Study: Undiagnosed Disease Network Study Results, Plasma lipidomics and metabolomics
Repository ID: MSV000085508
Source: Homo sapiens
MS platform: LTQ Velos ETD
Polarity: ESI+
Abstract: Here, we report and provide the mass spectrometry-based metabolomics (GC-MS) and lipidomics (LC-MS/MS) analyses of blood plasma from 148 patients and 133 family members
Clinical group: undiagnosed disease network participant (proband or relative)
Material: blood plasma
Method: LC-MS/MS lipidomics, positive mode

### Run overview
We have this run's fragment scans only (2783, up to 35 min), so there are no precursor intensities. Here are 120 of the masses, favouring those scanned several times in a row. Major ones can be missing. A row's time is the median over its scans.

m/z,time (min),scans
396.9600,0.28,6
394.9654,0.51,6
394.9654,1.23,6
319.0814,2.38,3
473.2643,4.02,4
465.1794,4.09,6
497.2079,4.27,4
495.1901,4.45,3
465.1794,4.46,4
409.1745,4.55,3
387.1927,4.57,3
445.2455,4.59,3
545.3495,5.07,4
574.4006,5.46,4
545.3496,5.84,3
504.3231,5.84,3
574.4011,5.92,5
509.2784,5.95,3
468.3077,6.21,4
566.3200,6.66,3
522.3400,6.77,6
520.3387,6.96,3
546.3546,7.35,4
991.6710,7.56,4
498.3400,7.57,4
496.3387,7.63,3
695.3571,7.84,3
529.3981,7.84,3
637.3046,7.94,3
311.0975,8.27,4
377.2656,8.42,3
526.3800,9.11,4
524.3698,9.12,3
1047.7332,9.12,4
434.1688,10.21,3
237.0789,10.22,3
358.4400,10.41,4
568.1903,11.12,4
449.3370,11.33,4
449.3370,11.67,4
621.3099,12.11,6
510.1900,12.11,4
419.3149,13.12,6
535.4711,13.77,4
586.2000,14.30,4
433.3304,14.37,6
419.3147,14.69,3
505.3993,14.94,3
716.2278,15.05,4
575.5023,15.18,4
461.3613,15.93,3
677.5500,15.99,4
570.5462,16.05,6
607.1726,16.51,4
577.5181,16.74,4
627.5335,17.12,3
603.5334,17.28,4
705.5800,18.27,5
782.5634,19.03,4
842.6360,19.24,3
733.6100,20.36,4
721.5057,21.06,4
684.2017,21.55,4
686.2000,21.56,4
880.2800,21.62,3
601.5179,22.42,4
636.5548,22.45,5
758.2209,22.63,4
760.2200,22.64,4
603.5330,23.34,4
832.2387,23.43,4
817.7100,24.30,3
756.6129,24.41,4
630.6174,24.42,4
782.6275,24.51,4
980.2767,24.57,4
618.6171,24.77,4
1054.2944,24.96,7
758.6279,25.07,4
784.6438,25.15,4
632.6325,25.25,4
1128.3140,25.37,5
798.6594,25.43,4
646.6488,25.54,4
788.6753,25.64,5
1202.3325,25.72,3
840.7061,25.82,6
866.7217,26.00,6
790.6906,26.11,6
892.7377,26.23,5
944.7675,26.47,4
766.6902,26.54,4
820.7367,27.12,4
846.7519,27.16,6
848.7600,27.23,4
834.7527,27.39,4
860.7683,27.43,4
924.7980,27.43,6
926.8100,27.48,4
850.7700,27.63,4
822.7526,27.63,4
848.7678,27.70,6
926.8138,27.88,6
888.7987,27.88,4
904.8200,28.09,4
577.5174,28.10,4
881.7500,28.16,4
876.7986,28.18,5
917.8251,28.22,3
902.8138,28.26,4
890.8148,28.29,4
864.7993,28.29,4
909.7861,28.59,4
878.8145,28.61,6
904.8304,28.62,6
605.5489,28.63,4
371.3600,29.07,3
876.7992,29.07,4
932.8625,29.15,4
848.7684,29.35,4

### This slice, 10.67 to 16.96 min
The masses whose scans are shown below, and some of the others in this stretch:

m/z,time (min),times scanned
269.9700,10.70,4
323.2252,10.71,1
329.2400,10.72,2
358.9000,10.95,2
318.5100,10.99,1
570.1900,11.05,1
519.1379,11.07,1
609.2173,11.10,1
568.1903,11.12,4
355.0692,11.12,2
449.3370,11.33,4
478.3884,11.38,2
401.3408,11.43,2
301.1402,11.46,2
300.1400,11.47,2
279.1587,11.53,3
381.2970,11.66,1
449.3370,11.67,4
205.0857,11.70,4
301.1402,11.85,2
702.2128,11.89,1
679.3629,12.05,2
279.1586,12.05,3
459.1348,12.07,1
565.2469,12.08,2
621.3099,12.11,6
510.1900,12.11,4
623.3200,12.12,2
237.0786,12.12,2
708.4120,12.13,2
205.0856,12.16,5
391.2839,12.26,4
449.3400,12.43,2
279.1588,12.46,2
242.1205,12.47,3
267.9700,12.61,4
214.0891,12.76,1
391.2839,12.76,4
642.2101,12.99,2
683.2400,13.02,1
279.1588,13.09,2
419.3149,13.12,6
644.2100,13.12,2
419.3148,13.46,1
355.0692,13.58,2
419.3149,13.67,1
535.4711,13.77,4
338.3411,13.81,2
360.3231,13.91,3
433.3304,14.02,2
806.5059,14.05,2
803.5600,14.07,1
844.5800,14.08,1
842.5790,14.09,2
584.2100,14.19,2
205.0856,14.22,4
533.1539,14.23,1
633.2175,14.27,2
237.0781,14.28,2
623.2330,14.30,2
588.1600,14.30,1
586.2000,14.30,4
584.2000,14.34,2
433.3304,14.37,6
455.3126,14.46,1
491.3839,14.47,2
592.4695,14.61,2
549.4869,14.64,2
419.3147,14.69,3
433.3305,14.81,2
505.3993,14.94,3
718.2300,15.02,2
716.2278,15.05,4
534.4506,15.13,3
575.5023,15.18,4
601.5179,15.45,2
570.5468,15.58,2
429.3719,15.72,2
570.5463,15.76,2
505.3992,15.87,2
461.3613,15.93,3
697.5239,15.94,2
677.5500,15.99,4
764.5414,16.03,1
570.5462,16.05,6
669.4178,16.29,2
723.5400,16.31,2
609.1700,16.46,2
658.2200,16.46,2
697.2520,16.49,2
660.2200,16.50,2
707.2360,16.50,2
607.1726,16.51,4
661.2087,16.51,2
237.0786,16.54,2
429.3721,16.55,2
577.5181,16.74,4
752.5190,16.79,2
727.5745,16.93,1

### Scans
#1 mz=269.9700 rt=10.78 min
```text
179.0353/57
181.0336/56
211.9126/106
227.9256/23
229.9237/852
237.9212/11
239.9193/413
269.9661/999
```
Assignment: Reads as inorganic or metal-containing ion.

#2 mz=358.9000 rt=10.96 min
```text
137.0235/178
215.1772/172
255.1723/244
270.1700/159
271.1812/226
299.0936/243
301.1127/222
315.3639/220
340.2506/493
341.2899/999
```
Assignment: Reads as inorganic or metal-containing ion. A better scan would help confirm this.

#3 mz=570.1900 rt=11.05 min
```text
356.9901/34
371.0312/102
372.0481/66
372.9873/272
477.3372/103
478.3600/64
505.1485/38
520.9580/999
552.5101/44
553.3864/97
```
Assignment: Ion formula probably C28H32N3O8S+. Some main peaks are unassigned, so the spectrum may be mixed.

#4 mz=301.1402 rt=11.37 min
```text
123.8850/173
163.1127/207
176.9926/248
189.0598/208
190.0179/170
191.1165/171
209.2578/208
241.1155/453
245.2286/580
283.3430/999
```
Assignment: Ion formula C16H22NaO4+; adduct and structure open. This ion alone may not settle the call. Some main peaks are unassigned, so the spectrum may be mixed.

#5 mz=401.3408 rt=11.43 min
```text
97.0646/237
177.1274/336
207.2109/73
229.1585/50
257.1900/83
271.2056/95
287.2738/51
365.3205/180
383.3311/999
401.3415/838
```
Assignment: C27H44O2, [M+H]+: 7-alpha-hydroxy-4-cholesten-3-one or an isomer (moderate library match). CC(C)CCCC(C)C1CCC2C3C(O)CC4=CC(=O)CCC4(C)C3CCC12C Alternative with the same formula: 7alpha-Hydroxy-4-cholesten-3-one (CC(C)CCCC(C)C1CCC2C3C(O)C=C4CC(=O)CCC4(C)C3CCC12C). Class: Lipids and lipid-like molecules > Steroids and steroid derivatives.
Fragment ions: 401.3415: C27H45O2+ precursor; 383.3311: C27H43O+ (loss of H2O); 365.3205: C27H41+ (loss of 2 H2O); 287.2738: C21H35+; 271.2056: C19H27O+; 257.1900: C18H25O+; 229.1585: C16H21O+; 207.2109: C15H27+; 177.1274: C12H17O+; 97.0646: C6H9O+

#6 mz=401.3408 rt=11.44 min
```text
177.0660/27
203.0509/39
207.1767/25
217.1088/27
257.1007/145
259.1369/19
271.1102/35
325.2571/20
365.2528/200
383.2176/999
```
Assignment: Ion formula C27H45O2+; adduct and structure open. A better scan would help confirm this. Some main peaks are unassigned, so the spectrum may be mixed.

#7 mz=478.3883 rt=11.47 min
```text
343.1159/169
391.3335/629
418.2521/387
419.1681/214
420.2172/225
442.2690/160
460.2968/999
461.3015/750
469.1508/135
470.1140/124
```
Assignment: Ion formula probably C29H52NO4+. A better scan would help confirm this. Some main peaks are unassigned, so the spectrum may be mixed.

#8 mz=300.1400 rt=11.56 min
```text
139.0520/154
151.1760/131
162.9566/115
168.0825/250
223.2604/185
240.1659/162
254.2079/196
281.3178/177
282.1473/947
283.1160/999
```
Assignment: Ion formula probably C10H18N7O4+. A better scan would help confirm this. Some main peaks are unassigned, so the spectrum may be mixed.

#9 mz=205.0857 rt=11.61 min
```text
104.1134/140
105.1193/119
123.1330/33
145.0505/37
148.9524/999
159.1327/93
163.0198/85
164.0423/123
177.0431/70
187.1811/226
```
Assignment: Ion formula probably C12H13O3+. A better scan would help confirm this. Some main peaks are unassigned, so the spectrum may be mixed.

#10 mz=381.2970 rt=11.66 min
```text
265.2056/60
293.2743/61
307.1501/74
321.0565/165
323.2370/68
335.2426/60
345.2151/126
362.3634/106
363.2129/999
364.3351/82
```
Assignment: Ion formula probably C21H42NaO4+. This ion alone may not settle the call. Some main peaks are unassigned, so the spectrum may be mixed.

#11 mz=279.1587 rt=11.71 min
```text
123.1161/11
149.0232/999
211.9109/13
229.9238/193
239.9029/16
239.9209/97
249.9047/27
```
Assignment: Ion C16H23O4+, likely [M+H]+ of C16H22O4; structure open. Class: Benzene and substituted derivatives.
Fragment ions: 149.0232: C8H5O3+

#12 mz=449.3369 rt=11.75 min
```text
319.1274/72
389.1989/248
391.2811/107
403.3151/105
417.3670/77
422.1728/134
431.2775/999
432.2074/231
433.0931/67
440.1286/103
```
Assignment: Ion formula probably C26H45N2O4+. A better scan would help confirm this. Some main peaks are unassigned, so the spectrum may be mixed.

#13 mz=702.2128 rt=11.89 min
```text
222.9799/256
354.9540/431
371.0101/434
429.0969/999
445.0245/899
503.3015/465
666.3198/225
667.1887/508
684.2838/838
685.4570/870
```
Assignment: Reads as siloxane background ion. A better scan would help confirm this.

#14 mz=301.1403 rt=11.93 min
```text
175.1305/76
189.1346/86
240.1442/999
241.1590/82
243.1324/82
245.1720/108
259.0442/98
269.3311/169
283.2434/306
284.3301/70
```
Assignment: Ion formula C16H22NaO4+; adduct and structure open. A better scan would help confirm this. Some main peaks are unassigned, so the spectrum may be mixed.

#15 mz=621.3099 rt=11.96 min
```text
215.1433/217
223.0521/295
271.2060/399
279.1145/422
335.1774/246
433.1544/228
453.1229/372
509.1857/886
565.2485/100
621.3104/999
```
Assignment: Ion C33H51O7P2+, likely [M+H]+ of C33H50O7P2; structure open. Class: Benzene and substituted derivatives.
Fragment ions: 621.3104: C33H51O7P2+ precursor; 565.2485: C29H43O7P2+ (loss of C4H8); 509.1857: C25H35O7P2+; 453.1229: C21H27O7P2+; 433.1544: C19H31O7P2+; 335.1774: C19H28O3P+; 279.1145: C15H20O3P+; 271.2060: C19H27O+; 223.0521: C11H12O3P+; 215.1433: C15H19O+

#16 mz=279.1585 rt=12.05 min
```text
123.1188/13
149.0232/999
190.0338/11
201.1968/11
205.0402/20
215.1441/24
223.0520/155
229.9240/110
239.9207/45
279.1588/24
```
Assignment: Ion C16H23O4+, likely [M+H]+ of C16H22O4; structure open. Class: Benzene and substituted derivatives. A better scan would help confirm this.
Fragment ions: 279.1588: C16H23O4+ precursor; 149.0232: C8H5O3+

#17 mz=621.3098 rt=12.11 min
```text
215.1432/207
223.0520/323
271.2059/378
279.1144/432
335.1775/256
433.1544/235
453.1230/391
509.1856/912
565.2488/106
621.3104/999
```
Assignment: Ion C33H51O7P2+, likely [M+H]+ of C33H50O7P2; structure open.
Fragment ions: 621.3104: C33H51O7P2+ precursor; 565.2488: C29H43O7P2+ (loss of C4H8); 509.1856: C25H35O7P2+; 453.1230: C21H27O7P2+; 433.1544: C19H31O7P2+; 335.1775: C19H28O3P+; 279.1144: C15H20O3P+; 271.2059: C19H27O+; 223.0520: C11H12O3P+; 215.1432: C15H19O+

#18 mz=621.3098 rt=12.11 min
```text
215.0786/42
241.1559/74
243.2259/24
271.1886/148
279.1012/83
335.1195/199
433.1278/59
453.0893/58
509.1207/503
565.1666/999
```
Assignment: Ion formula C33H51O7P2+; adduct and structure open. A better scan would help confirm this. Some main peaks are unassigned, so the spectrum may be mixed.

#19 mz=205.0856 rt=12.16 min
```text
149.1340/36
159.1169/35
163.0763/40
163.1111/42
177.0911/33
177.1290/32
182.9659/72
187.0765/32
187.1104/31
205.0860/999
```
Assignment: Ion formula probably C12H13O3+. A better scan would help confirm this.

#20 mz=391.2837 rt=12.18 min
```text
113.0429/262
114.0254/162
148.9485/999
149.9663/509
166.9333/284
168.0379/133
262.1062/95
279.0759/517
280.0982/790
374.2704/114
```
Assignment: Ion formula probably C24H39O4+. A better scan would help confirm this. Some main peaks are unassigned, so the spectrum may be mixed.

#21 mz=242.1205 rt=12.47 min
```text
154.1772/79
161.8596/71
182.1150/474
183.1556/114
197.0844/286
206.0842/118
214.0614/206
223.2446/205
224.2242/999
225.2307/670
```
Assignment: Ion formula probably C12H20NO2S+. A better scan would help confirm this. Some main peaks are unassigned, so the spectrum may be mixed.

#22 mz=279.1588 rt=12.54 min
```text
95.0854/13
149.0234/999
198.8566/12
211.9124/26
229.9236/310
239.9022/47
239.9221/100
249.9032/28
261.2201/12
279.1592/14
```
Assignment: [M+H]+ of C16H22O4; a weak lead is Dibutyl phthalate, CCCCOC(=O)c1ccccc1C(=O)OCCCC or something close to it.
Fragment ions: 279.1592: C16H23O4+ precursor; 149.0234: C8H5O3+

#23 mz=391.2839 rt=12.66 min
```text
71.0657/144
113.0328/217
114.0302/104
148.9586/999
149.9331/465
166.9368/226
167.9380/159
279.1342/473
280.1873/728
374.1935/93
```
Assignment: Ion formula probably C24H39O4+. A better scan would help confirm this. Some main peaks are unassigned, so the spectrum may be mixed.

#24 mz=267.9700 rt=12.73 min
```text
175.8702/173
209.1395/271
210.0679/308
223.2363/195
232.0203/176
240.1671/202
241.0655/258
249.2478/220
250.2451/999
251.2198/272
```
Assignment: Reads as inorganic or metal-containing ion. A better scan would help confirm this.

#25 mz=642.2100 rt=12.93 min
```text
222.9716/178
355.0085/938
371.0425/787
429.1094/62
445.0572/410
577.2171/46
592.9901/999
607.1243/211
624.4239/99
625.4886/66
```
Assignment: Reads as siloxane background ion. A better scan would help confirm this.

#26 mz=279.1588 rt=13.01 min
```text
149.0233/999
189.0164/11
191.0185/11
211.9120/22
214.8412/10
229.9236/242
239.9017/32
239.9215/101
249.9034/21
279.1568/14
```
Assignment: [M+H]+ of C16H22O4; a weak lead is Dibutyl phthalate, CCCCOC(=O)c1ccccc1C(=O)OCCCC or something close to it. Class: Benzene and substituted derivatives. A better scan would help confirm this.
Possible structures for C16H22O4 [M+H]+ (probability): Dibutyl phthalate, CCCCOC(=O)c1ccccc1C(=O)OCCCC, p=42%; Octyl hydrogen phthalate, CCCCCCCCOC(=O)c1ccccc1C(=O)O, p=5%; Diisobutyl phthalate, CC(C)COC(=O)c1ccccc1C(=O)OCC(C)C, p=4%; something else, p=49%
Fragment ions: 279.1568: C16H23O4+ precursor; 149.0233: C8H5O3+

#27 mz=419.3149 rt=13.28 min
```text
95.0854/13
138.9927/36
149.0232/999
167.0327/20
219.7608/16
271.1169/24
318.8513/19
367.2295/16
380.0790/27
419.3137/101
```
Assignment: Ion C26H43O4+, likely [M+H]+ of C26H42O4; structure open. Class: Benzene and substituted derivatives.
Possible structures for C26H42O4 [M+H]+ (probability): Diisononyl phthalate, CC(C)CCCCCCOC(=O)c1ccccc1C(=O)OCCCCCCC(C)C, p=29%; CCCCC(C)COC(=O)c1ccccc1C(=O)OCCC(C)CC(C)CCCC, p=7%; 2-O-butan-2-yl 1-O-tetradecyl benzene-1,2-dicarboxylate, CCCCCCCCCCCCCCOC(=O)c1ccccc1C(=O)OC(C)CC, p=5%; Dinonyl phthalate, CCCCCCCCCOC(=O)c1ccccc1C(=O)OCCCCCCCCC, p=5%; Octyl decyl phthalate, CCCCCCCCCCOC(=O)c1ccccc1C(=O)OCCCCCCCC, p=5%; something else, p=49%
Fragment ions: 419.3137: C26H43O4+ precursor; 149.0232: C8H5O3+

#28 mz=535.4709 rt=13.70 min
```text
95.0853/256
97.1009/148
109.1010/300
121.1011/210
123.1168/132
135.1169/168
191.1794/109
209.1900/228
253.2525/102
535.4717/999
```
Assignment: Ion formula C34H63O4+; adduct and structure open. Class: Glycerolipids.
Fragment ions: 535.4717: C34H63O4+ precursor; 253.2525: C17H33O+; 209.1900: C14H25O+; 191.1794: C14H23+; 135.1169: C10H15+; 123.1168: C9H15+; 121.1011: C9H13+; 109.1010: C8H13+; 97.1009: C7H13+; 95.0853: C7H11+

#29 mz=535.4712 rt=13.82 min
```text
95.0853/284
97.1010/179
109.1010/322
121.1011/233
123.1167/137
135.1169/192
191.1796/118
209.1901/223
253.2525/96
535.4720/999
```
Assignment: Ion formula C34H63O4+; adduct and structure open.
Fragment ions: 535.4720: C34H63O4+ precursor; 253.2525: C17H33O+; 209.1901: C14H25O+; 191.1796: C14H23+; 135.1169: C10H15+; 123.1167: C9H15+; 121.1011: C9H13+; 109.1010: C8H13+; 97.1010: C7H13+; 95.0853: C7H11+

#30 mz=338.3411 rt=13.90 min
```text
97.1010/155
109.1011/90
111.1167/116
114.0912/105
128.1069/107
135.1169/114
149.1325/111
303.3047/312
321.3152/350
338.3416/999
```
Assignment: Lipid FA 22:1 amide (C22H43NO, [M+H]+), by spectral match. Belongs to fatty acid amide.
Fragment ions: 338.3416: C22H44NO+ precursor; 321.3152: C22H41O+ (loss of NH3); 303.3047: C22H39+ (loss of H2O + NH3); 149.1325: C11H17+; 135.1169: C10H15+; 128.1069: C7H14NO+; 114.0912: C6H12NO+; 111.1167: C8H15+; 109.1011: C8H13+; 97.1010: C7H13+

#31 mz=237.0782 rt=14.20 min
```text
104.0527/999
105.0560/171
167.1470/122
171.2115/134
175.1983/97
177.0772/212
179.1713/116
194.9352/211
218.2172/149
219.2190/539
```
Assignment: Ion formula probably C12H14ClN2O+. A better scan would help confirm this. Some main peaks are unassigned, so the spectrum may be mixed.

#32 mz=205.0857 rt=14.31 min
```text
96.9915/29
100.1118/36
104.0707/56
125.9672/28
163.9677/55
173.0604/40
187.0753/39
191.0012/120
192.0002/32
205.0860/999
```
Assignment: Ion formula probably C12H13O3+.

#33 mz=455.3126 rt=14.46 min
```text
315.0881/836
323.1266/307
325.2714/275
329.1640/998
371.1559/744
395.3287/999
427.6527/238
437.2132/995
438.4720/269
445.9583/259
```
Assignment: Ion formula probably C27H44NaO4+. This ion alone may not settle the call.

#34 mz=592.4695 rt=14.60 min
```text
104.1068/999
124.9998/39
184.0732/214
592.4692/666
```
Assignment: [M+H]+ of LPC O-24:1, C32H66NO6P.
Fragment ions: 592.4692: C32H67NO6P+ precursor; 184.0732: C5H15NO4P+; 104.1068: C5H14NO+

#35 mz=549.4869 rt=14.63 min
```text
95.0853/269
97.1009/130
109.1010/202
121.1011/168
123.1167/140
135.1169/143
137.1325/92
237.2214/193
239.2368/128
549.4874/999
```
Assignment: Ion C35H65O4+, likely [M+H-H2O]+ of C35H66O5; structure open. Class: Glycerolipids.
Fragment ions: 549.4874: C35H65O4+ precursor; 239.2368: C16H31O+; 237.2214: C16H29O+; 137.1325: C10H17+; 135.1169: C10H15+; 123.1167: C9H15+; 121.1011: C9H13+; 109.1010: C8H13+; 97.1009: C7H13+; 95.0853: C7H11+

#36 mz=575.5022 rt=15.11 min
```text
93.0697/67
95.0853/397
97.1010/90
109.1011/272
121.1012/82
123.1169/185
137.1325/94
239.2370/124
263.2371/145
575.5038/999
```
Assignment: Ion formula C37H67O4+; adduct and structure open. Class: Glycerolipids.
Fragment ions: 575.5038: C37H67O4+ precursor; 263.2371: C18H31O+; 239.2370: C16H31O+; 137.1325: C10H17+; 123.1169: C9H15+; 121.1012: C9H13+; 109.1011: C8H13+; 97.1010: C7H13+; 95.0853: C7H11+; 93.0697: C7H9+

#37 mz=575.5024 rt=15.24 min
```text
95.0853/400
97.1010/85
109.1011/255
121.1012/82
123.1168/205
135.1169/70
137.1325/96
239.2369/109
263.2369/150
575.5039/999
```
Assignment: Ion formula C37H67O4+; adduct and structure open. Class: Glycerolipids.
Fragment ions: 575.5039: C37H67O4+ precursor; 263.2369: C18H31O+; 239.2369: C16H31O+; 137.1325: C10H17+; 135.1169: C10H15+; 123.1168: C9H15+; 121.1012: C9H13+; 109.1011: C8H13+; 97.1010: C7H13+; 95.0853: C7H11+

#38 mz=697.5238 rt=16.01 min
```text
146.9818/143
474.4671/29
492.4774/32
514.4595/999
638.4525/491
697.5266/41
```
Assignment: [M+Na]+ of SM 32:1;O2, C37H75N2O6P.
Fragment ions: 697.5266: C37H75N2NaO6P+ precursor; 638.4525: C34H66NNaO6P+ (loss of C3H9N); 514.4595: C32H61NNaO2+; 146.9818: C2H5NaO4P+

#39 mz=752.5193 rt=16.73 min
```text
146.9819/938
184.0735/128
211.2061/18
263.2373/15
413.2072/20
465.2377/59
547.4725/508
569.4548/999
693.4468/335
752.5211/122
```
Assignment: Ion C40H76NNaO8P+, likely [M+Na]+ of C40H76NO8P; structure open. Class: Glycerophospholipids.
Fragment ions: 752.5211: C40H76NNaO8P+ precursor; 693.4468: C37H67NaO8P+ (loss of C3H9N); 547.4725: C35H63O4+; 465.2377: C23H39NaO6P+; 146.9819: C2H5NaO4P+

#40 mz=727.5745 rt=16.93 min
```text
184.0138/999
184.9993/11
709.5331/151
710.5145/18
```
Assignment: Ion formula probably C41H80N2O6P+. A better scan would help confirm this.

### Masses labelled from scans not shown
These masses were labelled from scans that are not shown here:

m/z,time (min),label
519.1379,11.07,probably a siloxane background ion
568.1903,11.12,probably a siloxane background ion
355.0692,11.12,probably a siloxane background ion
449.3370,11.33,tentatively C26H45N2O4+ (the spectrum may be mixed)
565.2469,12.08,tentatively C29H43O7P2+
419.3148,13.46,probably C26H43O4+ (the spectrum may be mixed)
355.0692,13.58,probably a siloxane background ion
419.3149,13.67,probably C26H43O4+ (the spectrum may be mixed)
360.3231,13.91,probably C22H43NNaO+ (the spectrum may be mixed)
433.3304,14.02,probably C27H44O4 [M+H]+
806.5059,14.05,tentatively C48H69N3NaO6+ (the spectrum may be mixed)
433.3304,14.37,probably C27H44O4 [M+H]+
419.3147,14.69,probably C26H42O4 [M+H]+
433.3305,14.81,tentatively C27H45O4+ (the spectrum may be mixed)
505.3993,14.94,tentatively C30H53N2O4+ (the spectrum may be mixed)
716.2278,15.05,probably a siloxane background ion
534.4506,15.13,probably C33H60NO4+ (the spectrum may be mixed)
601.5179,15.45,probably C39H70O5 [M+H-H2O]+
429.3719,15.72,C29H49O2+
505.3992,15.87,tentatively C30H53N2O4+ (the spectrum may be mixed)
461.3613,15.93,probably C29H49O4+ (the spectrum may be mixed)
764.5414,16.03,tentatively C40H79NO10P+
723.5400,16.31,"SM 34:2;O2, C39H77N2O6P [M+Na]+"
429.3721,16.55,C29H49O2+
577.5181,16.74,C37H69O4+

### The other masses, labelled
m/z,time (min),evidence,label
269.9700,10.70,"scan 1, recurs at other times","probably an inorganic or metal-containing ion (perhaps background, or a peak's tail)"
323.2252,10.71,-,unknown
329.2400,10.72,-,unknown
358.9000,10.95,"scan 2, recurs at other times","probably an inorganic or metal-containing ion (perhaps background, or a peak's tail)"
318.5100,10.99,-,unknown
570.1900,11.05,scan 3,tentatively C28H32N3O8S+ (the spectrum may be mixed)
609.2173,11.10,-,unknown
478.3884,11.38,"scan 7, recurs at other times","tentatively C29H52NO4+ (the spectrum may be mixed) (perhaps background, or a peak's tail)"
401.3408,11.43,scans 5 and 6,"tentatively 7-alpha-hydroxy-4-cholesten-3-one or an isomer, C27H44O2 [M+H]+"
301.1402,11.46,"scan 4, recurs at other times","probably C16H22NaO4+ (the spectrum may be mixed) (perhaps background, or a peak's tail)"
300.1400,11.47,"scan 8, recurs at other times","tentatively C10H18N7O4+ (the spectrum may be mixed) (perhaps background, or a peak's tail)"
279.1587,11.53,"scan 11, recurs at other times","probably C16H22O4 [M+H]+ (perhaps background, or a peak's tail)"
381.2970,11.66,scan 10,tentatively C21H42NaO4+ (the spectrum may be mixed)
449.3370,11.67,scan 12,tentatively C26H45N2O4+ (the spectrum may be mixed)
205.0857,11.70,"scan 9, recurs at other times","tentatively C12H13O3+ (the spectrum may be mixed) (perhaps background, or a peak's tail)"
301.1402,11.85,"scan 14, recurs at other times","probably C16H22NaO4+ (the spectrum may be mixed) (perhaps background, or a peak's tail)"
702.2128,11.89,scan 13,probably a siloxane background ion
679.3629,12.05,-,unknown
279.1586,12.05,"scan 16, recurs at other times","probably C16H22O4 [M+H]+ (perhaps background, or a peak's tail)"
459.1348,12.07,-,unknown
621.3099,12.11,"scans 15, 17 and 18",probably C33H50O7P2 [M+H]+
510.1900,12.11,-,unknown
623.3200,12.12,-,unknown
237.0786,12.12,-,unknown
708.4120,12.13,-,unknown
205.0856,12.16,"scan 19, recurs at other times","tentatively C12H13O3+ (perhaps background, or a peak's tail)"
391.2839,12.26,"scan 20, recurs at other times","tentatively C24H39O4+ (the spectrum may be mixed) (perhaps background, or a peak's tail)"
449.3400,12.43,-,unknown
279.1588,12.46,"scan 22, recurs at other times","tentatively Dibutyl phthalate or an isomer, C16H22O4 [M+H]+, usually a lab contaminant (perhaps background, or a peak's tail)"
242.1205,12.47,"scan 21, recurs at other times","tentatively C12H20NO2S+ (the spectrum may be mixed) (perhaps background, or a peak's tail)"
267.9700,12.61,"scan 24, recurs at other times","probably an inorganic or metal-containing ion (perhaps background, or a peak's tail)"
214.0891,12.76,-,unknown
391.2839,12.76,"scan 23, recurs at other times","tentatively C24H39O4+ (the spectrum may be mixed) (perhaps background, or a peak's tail)"
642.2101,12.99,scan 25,probably a siloxane background ion
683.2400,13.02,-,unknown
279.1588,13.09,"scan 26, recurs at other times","tentatively Dibutyl phthalate or an isomer, C16H22O4 [M+H]+, usually a lab contaminant (perhaps background, or a peak's tail)"
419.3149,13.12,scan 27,probably C26H42O4 [M+H]+
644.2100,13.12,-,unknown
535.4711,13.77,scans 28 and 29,C34H63O4+
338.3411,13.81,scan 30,"putatively FA 22:1 amide, C22H43NO [M+H]+, usually a lab contaminant"
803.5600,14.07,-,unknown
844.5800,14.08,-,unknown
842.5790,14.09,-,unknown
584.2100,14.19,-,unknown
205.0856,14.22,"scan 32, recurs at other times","tentatively C12H13O3+ (perhaps background, or a peak's tail)"
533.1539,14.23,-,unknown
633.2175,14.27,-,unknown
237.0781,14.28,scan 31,tentatively C12H14ClN2O+ (the spectrum may be mixed)
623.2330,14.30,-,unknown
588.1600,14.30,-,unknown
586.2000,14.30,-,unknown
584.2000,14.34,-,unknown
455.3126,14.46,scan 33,tentatively C27H44NaO4+
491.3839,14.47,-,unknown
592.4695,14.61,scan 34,"LPC O-24:1, C32H66NO6P [M+H]+"
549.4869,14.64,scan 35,probably C35H66O5 [M+H-H2O]+
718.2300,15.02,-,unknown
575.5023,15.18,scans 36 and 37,C37H67O4+
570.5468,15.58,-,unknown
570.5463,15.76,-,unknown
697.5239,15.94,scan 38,"SM 32:1;O2, C37H75N2O6P [M+Na]+"
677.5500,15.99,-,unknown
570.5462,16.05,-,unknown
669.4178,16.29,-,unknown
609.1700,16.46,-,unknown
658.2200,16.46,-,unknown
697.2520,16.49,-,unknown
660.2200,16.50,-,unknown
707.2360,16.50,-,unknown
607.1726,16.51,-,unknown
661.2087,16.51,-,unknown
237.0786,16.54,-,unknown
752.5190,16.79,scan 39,probably C40H76NO8P [M+Na]+
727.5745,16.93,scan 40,tentatively C41H80N2O6P+